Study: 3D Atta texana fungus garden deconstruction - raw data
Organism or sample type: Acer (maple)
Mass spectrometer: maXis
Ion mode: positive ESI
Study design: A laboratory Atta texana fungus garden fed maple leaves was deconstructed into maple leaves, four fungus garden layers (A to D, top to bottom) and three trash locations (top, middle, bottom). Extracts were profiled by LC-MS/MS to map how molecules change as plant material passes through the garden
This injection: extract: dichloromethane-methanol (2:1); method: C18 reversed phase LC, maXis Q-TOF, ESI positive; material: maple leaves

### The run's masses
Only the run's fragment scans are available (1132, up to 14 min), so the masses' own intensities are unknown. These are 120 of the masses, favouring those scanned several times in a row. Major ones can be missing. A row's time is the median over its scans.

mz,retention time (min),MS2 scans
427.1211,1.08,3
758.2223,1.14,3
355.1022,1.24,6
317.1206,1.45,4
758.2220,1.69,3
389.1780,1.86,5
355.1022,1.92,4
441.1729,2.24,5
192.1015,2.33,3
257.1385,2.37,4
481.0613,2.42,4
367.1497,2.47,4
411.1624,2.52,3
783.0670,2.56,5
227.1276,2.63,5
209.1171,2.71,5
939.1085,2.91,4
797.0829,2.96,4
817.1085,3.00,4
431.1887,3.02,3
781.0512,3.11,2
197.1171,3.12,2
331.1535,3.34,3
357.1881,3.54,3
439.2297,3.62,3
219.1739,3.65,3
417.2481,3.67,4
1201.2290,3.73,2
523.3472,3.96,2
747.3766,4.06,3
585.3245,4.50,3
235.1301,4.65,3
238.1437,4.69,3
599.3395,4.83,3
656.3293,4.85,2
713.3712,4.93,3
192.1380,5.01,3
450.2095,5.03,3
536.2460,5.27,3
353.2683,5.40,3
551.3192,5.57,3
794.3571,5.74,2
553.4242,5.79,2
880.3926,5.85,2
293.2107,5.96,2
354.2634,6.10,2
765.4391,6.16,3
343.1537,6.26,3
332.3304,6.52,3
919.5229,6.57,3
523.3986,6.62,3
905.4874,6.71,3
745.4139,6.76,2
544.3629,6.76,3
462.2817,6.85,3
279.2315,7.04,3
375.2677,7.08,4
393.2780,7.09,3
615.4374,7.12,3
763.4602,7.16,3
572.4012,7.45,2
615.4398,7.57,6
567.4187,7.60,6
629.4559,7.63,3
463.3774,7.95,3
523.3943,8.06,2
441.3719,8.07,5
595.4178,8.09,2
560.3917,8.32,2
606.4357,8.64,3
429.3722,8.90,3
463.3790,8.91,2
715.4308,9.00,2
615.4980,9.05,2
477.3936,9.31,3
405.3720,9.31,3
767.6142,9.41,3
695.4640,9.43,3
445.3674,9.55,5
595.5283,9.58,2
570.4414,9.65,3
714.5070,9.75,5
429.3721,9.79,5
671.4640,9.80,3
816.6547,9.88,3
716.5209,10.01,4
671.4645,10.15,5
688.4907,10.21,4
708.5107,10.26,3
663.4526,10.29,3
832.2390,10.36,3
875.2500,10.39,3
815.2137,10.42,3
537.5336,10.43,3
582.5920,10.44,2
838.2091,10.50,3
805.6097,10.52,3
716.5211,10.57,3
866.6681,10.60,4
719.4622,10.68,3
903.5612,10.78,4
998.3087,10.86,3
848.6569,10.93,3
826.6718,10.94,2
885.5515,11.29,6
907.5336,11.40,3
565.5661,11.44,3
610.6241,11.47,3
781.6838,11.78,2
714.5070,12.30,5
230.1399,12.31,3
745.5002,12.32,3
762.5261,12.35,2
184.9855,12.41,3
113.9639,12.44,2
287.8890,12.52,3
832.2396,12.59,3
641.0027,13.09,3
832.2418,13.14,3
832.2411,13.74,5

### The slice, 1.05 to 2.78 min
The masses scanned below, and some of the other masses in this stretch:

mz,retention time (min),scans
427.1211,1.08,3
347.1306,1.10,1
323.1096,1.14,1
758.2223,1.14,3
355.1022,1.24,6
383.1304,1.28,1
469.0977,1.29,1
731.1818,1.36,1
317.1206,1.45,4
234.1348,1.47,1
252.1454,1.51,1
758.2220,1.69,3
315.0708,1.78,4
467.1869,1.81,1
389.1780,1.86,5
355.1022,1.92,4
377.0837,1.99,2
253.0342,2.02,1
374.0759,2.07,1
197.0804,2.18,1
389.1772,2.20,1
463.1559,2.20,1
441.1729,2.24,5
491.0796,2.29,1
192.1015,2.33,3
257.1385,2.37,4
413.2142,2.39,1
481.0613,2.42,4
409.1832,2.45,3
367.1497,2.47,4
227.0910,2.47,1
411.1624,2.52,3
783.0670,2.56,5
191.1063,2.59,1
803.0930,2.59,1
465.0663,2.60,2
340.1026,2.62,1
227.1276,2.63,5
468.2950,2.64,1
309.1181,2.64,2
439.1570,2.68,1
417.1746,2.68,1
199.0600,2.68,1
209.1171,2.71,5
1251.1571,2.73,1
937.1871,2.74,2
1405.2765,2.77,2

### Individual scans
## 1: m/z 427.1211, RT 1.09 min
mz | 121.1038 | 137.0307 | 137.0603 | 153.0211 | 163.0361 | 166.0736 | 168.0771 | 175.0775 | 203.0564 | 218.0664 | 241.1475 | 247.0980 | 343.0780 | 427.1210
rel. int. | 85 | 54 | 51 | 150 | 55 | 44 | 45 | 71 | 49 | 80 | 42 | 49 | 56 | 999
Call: Low-mass fragments fit 137.0603 C8H9O2+.

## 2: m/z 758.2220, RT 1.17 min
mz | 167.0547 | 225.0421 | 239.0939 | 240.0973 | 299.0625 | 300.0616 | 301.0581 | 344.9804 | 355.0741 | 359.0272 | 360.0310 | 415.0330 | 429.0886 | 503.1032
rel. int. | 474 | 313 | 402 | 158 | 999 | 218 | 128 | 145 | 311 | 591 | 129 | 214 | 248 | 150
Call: Reads as siloxane background ion. (p = 0.95)

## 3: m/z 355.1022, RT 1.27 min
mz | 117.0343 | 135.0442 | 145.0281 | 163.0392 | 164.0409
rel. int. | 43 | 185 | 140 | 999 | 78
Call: [M+H]+, C16H18O9, O=C(C=Cc1ccc(O)c(O)c1)OC1CC(O)(C(=O)O)CC(O)C1O, Chlorogenic Acid [level 2] Alternative with the same formula: Cryptochlorogenic acid (O=C(C=Cc1ccc(O)c(O)c1)OC1C(O)CC(O)(C(=O)O)CC1O).
Fragment ions:
163.0392 C9H7O3+
145.0281 C9H5O2+
135.0442 C8H7O2+
117.0343 C8H5O+

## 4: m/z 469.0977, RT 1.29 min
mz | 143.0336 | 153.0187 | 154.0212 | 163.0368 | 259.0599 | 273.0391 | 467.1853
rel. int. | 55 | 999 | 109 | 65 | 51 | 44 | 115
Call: Likely formula C20H20O13 ([M+H]+, ion C20H21O13+). (p = 0.74).
Fragment ions:
273.0391 C14H9O6+
259.0599 C14H11O5+
153.0187 C7H5O4+
143.0336 C6H7O4+

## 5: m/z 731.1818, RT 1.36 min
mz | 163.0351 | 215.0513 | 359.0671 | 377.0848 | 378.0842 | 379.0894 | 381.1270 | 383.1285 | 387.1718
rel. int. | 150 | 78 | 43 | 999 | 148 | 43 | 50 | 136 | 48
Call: Ion formula C32H36NaO18+; adduct and structure open. (p = 1.00). Likely class: Organooxygen compounds.
Fragment ions:
387.1718 C27H24NaO+
383.1285 C25H19O4+
381.1270 C29H17O+

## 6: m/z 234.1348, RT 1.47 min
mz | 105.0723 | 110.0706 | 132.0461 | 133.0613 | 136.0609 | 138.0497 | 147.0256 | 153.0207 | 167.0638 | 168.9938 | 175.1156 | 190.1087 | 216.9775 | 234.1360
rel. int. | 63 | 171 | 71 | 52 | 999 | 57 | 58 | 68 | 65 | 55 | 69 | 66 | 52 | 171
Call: Low-mass fragments fit 110.0706 C5H8N3+. Often a marker: 110.0706 (histidine immonium); isomers are possible. Ranked ion formulas (unconfirmed): C11H16N5O+, score 0.10.

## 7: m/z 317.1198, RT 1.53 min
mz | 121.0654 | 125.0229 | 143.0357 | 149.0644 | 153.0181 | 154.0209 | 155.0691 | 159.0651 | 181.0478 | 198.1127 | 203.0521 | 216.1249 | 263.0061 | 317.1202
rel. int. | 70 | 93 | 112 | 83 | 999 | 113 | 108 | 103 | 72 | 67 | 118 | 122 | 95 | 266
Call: Tentative composition C12H22NaO8+. The call may need more than this one scan. (p = 0.68).
Fragment ions:
317.1202 C12H22NaO8+ precursor
203.0521 C6H12NaO6+
181.0478 C7H10NaO4+
159.0651 C7H11O4+
153.0181 C7H5O4+
125.0229 C6H5O3+
121.0654 C8H9O+

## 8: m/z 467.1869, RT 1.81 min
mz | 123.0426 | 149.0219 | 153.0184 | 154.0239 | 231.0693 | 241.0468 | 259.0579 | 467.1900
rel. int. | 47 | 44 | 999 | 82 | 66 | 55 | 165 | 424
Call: Tentative composition C21H32NaO10+. (p = 0.66).
Fragment ions:
467.1900 C21H32NaO10+ precursor
259.0579 C12H12NaO5+
153.0184 C7H5O4+
123.0426 C5H8NaO2+

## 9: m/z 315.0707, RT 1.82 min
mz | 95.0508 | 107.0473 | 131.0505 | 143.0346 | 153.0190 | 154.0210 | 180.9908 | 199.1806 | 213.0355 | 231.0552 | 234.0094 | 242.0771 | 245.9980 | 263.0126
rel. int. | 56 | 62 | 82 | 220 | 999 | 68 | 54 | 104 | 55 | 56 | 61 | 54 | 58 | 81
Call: Tentative composition C13H15O9+. (p = 0.60).
Fragment ions:
153.0190 C7H5O4+
143.0346 C6H7O4+

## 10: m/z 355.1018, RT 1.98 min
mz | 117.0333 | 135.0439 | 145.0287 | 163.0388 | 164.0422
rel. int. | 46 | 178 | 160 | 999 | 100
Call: [M+H]+, C16H18O9, O=C(C=Cc1ccc(O)c(O)c1)OC1CC(O)(C(=O)O)CC(O)C1O, Chlorogenic Acid [level 2] Alternative with the same formula: Cryptochlorogenic acid (O=C(C=Cc1ccc(O)c(O)c1)OC1C(O)CC(O)(C(=O)O)CC1O).
Fragment ions:
163.0388 C9H7O3+
145.0287 C9H5O2+
135.0439 C8H7O2+
117.0333 C8H5O+

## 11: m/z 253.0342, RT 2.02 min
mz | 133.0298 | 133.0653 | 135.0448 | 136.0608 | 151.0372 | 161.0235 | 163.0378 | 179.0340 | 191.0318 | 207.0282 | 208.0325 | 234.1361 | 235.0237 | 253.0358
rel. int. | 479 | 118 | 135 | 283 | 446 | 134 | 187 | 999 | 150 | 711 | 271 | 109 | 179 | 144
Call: Likely formula C11H8O7 ([M+H]+, ion C11H9O7+). (p = 0.93).
Fragment ions:
253.0358 C11H9O7+ precursor
235.0237 C11H7O6+ loss of H2O
207.0282 C10H7O5+ loss of CH2O2
179.0340 C9H7O4+ loss of C2H2O3
161.0235 C9H5O3+ loss of C2H4O4
135.0448 C8H7O2+

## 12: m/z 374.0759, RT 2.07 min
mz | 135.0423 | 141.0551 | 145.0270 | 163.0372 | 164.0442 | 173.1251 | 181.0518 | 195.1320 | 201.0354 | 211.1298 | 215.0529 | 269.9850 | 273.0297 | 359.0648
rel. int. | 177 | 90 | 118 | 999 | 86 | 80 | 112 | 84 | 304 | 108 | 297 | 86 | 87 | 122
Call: Low-mass fragments fit 141.0551 C7H9O3+.

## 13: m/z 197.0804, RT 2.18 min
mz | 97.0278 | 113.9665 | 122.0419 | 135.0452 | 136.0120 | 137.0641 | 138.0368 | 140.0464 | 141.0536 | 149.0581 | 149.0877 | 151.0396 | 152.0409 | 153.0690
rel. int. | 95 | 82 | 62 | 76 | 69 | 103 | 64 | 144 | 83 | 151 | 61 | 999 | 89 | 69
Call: Likely formula C10H12O4 ([M+H]+, ion C10H13O4+). (p = 0.90).
Fragment ions:
151.0396 C8H7O3+ loss of C2H6O
141.0536 C7H9O3+ loss of C3H4O
140.0464 C7H8O3+•
97.0278 C5H5O2+

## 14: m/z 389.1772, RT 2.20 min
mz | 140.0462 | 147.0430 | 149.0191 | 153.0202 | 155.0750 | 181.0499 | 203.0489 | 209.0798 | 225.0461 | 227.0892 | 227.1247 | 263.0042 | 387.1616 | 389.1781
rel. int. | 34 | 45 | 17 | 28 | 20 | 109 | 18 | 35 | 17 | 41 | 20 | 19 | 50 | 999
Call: Precursor loses C6H10O5 to 227.1247.

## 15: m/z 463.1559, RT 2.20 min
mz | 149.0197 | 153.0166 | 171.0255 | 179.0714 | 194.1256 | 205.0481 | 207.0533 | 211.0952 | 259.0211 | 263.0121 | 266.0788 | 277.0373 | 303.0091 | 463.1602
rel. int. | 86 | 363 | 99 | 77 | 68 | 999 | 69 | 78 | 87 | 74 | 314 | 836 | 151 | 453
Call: Tentative composition C21H28NaO10+. This scan alone may not settle the call.

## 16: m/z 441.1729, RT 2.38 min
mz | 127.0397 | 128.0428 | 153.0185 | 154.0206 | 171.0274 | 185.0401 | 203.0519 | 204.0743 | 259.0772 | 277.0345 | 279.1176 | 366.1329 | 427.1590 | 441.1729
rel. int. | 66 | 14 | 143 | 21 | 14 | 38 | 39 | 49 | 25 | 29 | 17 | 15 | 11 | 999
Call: Low-mass fragments fit 127.0397 C6H7O3+.

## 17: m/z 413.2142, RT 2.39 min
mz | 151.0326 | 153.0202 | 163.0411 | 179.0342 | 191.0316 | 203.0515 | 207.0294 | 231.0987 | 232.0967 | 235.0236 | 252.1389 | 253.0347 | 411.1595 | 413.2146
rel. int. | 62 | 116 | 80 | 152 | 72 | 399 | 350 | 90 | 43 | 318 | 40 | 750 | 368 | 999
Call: Tentative composition C19H34NaO8+.

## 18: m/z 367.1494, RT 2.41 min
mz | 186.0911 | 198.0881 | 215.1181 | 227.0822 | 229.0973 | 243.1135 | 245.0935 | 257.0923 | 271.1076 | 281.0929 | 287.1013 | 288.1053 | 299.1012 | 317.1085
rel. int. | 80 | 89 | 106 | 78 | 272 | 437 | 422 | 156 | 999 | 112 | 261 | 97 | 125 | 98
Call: Likely formula C17H22N2O7 ([M+H]+, ion C17H23N2O7+). (p = 0.79).
Fragment ions:
299.1012 C16H15N2O4+
287.1013 C15H15N2O4+
281.0929 C16H13N2O3+
271.1076 C15H15N2O3+
257.0923 C14H13N2O3+
243.1135 C14H15N2O2+
229.0973 C13H13N2O2+
215.1181 C13H15N2O+
186.0911 C12H12NO+

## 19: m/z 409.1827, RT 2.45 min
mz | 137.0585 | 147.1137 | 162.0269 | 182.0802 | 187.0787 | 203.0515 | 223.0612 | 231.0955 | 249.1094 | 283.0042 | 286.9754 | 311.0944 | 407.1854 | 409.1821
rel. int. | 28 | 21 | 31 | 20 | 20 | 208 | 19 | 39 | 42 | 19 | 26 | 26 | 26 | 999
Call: Unknown.

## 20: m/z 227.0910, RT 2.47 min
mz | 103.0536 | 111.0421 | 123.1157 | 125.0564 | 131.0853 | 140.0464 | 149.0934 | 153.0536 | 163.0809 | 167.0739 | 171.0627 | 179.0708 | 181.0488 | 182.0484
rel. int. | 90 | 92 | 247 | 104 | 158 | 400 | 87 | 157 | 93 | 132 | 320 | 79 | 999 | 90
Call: Ion formula C11H15O5+; adduct and structure open. (p = 0.95).
Fragment ions:
181.0488 C9H9O4+ loss of C2H6O
179.0708 C10H11O3+ loss of CH4O2
153.0536 C8H9O3+ loss of C3H6O2
140.0464 C7H8O3+•
131.0853 C10H11+ loss of CH4O5
103.0536 C8H7+

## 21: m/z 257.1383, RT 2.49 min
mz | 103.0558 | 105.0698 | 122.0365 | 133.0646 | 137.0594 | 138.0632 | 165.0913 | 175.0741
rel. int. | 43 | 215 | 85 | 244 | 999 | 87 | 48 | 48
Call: Likely formula C13H20O5 ([M+H]+, ion C13H21O5+). (p = 0.97).
Fragment ions:
165.0913 C10H13O2+ loss of C3H8O3
137.0594 C8H9O2+
133.0646 C9H9O+
105.0698 C8H9+
Ranked candidates for C13H20O5 [M+H]+:
2-[4-(3-Hydroxypropyl)-2-methoxyphenoxy]-1,3-propanediol, COc1cc(CCCO)ccc1OC(CO)CO: 0.50
not listed: 0.50

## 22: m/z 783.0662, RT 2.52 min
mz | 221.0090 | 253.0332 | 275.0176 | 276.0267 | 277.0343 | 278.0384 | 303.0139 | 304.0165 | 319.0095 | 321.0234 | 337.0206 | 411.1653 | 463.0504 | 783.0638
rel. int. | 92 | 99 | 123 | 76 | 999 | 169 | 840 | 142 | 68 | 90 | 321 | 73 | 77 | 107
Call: Ion formula C34H23O22+; adduct and structure open. (p = 0.99). Likely class: Tannins.
Fragment ions:
783.0638 C34H23O22+ precursor
463.0504 C20H15O13+
337.0206 C14H9O10+
321.0234 C14H9O9+
277.0343 C13H9O7+
275.0176 C13H7O7+
253.0332 C11H9O7+

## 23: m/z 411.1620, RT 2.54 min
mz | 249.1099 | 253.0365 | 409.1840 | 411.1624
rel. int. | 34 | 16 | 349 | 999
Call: Likely formula C18H28O9 ([M+Na]+, ion C18H28NaO9+).

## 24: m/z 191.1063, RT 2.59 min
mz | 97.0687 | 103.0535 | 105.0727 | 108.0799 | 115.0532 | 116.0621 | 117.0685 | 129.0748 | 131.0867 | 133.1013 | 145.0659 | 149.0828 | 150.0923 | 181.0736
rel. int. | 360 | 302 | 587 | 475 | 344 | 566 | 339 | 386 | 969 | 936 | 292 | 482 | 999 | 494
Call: Ion formula C12H15O2+; adduct and structure open. Much of the strong signal is not assigned to this ion.

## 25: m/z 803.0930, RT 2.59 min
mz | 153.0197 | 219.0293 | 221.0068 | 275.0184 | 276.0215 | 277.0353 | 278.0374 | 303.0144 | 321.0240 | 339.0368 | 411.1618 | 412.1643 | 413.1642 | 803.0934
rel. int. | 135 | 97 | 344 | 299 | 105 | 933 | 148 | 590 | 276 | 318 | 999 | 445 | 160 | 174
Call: Ion formula C34H27O23+; adduct and structure open. (p = 0.98). Likely class: Tannins.
Fragment ions:
803.0934 C34H27O23+ precursor
321.0240 C14H9O9+
277.0353 C13H9O7+
275.0184 C13H7O7+
219.0293 C11H7O5+
Ranked candidates for C34H26O23 [M+H]+:
Punigluconin, O=C(OC(C(=O)O)C(OC(=O)c1cc(O)c(O)c(O)c1)C1OC(=O)c2cc(O)c(O)c(O)c2-c2c(cc(O)c(O)c2O)C(=O)OCC1O)c1cc(O)c(O)c(O)c1: 0.10
not listed: 0.90

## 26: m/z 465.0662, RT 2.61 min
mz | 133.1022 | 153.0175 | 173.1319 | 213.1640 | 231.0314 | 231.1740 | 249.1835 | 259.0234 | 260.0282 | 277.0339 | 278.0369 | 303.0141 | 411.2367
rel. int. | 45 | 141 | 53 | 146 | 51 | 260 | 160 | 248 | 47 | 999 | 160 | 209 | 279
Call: Precursor loses C6H10O5 to 303.0141. Low-mass fragments fit 173.1319 C13H17+.

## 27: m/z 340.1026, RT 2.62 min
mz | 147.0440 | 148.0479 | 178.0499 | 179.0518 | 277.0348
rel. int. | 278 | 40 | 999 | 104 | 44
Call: Likely formula C15H17NO8 ([M+H]+, ion C15H18NO8+). (p = 0.91).
Fragment ions:
277.0348 C13H9O7+
178.0499 C9H8NO3+
147.0440 C9H7O2+
Ranked candidates for C15H17NO8 [M+H]+:
O=c1[nH]c2ccccc2c(O)c1OC1OC(CO)C(O)C(O)C1O (in silico): 0.06
O=c1[nH]c2ccccc2c(OC2OC(CO)C(O)C(O)C2O)c1O: 0.05
not listed: 0.89

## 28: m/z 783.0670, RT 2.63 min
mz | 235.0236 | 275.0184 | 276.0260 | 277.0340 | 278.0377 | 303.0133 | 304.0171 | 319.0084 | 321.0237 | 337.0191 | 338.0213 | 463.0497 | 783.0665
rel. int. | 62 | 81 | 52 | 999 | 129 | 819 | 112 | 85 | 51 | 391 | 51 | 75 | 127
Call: Likely formula C34H22O22 ([M+H]+, ion C34H23O22+). (p = 0.70).
Fragment ions:
783.0665 C34H23O22+ precursor
463.0497 C20H15O13+
337.0191 C14H9O10+
321.0237 C14H9O9+
277.0340 C13H9O7+
275.0184 C13H7O7+
235.0236 C11H7O6+

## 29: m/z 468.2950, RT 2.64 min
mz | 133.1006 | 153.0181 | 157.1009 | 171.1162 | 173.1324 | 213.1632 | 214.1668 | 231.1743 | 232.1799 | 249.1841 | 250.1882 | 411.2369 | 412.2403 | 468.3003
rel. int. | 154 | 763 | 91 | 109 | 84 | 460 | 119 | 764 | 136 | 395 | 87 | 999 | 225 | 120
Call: Low-mass fragments fit 173.1324 C13H17+, 171.1162 C13H15+, 157.1009 C12H13+, 133.1006 C10H13+.

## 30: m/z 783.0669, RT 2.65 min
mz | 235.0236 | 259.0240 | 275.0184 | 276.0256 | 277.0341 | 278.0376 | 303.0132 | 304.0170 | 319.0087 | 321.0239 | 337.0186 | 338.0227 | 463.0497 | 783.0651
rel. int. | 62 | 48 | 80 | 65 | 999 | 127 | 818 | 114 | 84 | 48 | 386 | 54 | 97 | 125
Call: Likely formula C34H22O22 ([M+H]+, ion C34H23O22+). (p = 0.70).
Fragment ions:
783.0651 C34H23O22+ precursor
463.0497 C20H15O13+
337.0186 C14H9O10+
321.0239 C14H9O9+
277.0341 C13H9O7+
275.0184 C13H7O7+
259.0240 C13H7O6+
235.0236 C11H7O6+

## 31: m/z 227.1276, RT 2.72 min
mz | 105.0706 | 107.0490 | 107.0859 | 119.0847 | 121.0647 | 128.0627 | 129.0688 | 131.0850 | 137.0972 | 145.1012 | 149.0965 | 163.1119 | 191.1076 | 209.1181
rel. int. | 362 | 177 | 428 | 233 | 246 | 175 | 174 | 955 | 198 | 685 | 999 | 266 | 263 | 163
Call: [M+H]+ of C12H18O4. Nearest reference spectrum 12-hydroxyjasmonic acid, C(=O)(O)CC1CCC(=O)C1CC=CCCO; the fit is partial, so an isomer is as likely.
Fragment ions:
209.1181 C12H17O3+ loss of H2O
163.1119 C11H15O+ loss of CH2O2 + H2O
149.0965 C10H13O+ loss of C2H6O3
145.1012 C11H13+
131.0850 C10H11+
128.0627 C10H8+•
121.0647 C8H9O+
119.0847 C9H11+
107.0859 C8H11+
107.0490 C7H7O+
105.0706 C8H9+

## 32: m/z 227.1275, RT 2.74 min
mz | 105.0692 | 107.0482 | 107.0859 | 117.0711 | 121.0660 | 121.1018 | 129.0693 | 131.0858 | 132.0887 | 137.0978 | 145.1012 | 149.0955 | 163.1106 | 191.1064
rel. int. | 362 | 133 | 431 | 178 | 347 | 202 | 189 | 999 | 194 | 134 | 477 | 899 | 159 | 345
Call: [M+H]+ of C12H18O4. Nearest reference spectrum 12-hydroxyjasmonic acid, O=C(O)CC1CCC(=O)C1CC=CCCO; the fit is partial, so an isomer is as likely.
Fragment ions:
191.1064 C12H15O2+ loss of 2 H2O
149.0955 C10H13O+ loss of C2H6O3
145.1012 C11H13+
131.0858 C10H11+
129.0693 C10H9+
121.1018 C9H13+
107.0859 C8H11+
107.0482 C7H7O+
105.0692 C8H9+

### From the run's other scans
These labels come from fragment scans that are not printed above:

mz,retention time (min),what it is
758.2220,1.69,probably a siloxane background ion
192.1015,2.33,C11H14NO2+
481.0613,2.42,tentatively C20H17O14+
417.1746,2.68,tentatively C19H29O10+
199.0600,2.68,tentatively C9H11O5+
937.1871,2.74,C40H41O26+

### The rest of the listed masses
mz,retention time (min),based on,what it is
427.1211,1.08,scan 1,unknown
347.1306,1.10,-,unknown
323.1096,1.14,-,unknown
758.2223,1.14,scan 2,probably a siloxane background ion
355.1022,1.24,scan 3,"putatively Chlorogenic Acid or an isomer, C16H18O9 [M+H]+"
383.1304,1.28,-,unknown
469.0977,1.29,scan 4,probably C20H20O13 [M+H]+
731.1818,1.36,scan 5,C32H36NaO18+
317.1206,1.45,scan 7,tentatively C12H22NaO8+
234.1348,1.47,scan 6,unknown
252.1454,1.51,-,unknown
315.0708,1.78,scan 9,tentatively C13H15O9+
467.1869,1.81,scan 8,tentatively C21H32NaO10+
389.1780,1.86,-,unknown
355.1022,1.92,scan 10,"putatively Chlorogenic Acid or an isomer, C16H18O9 [M+H]+"
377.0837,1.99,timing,probably [M+Na]+ of the molecule that gives 355.1022 (putatively Chlorogenic Acid or an isomer)
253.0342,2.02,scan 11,probably C11H8O7 [M+H]+
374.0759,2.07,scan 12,unknown
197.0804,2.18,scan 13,probably C10H12O4 [M+H]+
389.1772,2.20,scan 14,unknown
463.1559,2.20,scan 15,tentatively C21H28NaO10+
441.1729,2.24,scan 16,unknown
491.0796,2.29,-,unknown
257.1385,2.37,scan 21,probably C13H20O5 [M+H]+
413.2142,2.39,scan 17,tentatively C19H34NaO8+
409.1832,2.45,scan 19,unknown
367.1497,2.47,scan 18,probably C17H22N2O7 [M+H]+
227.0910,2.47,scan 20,C11H15O5+
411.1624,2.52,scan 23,probably C18H28O9 [M+Na]+
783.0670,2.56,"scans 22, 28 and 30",probably C34H22O22 [M+H]+
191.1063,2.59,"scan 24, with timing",probably [M+H-2H2O]+ of the molecule that gives 227.1276 (tentatively 12-hydroxyjasmonic acid or an isomer)
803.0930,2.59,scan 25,C34H27O23+
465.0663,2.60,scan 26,unknown
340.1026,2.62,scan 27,probably C15H17NO8 [M+H]+
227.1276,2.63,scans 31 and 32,"tentatively 12-hydroxyjasmonic acid or an isomer, C12H18O4 [M+H]+"
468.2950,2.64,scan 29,unknown
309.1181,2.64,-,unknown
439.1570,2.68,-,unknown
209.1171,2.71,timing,probably [M+H-H2O]+ of the molecule that gives 227.1276 (tentatively 12-hydroxyjasmonic acid or an isomer)
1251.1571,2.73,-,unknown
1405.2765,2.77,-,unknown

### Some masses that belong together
- At 1.92 min, 2 masses probably come from one molecule, putatively Chlorogenic Acid or an isomer (C16H18O9): 355.1022 [M+H]+ and 377.0837 [M+Na]+.
- At 2.63 min, 3 masses probably come from one molecule, tentatively 12-hydroxyjasmonic acid or an isomer (C12H18O4): 227.1276 [M+H]+, 209.1171 [M+H-H2O]+ and 191.1063 [M+H-2H2O]+.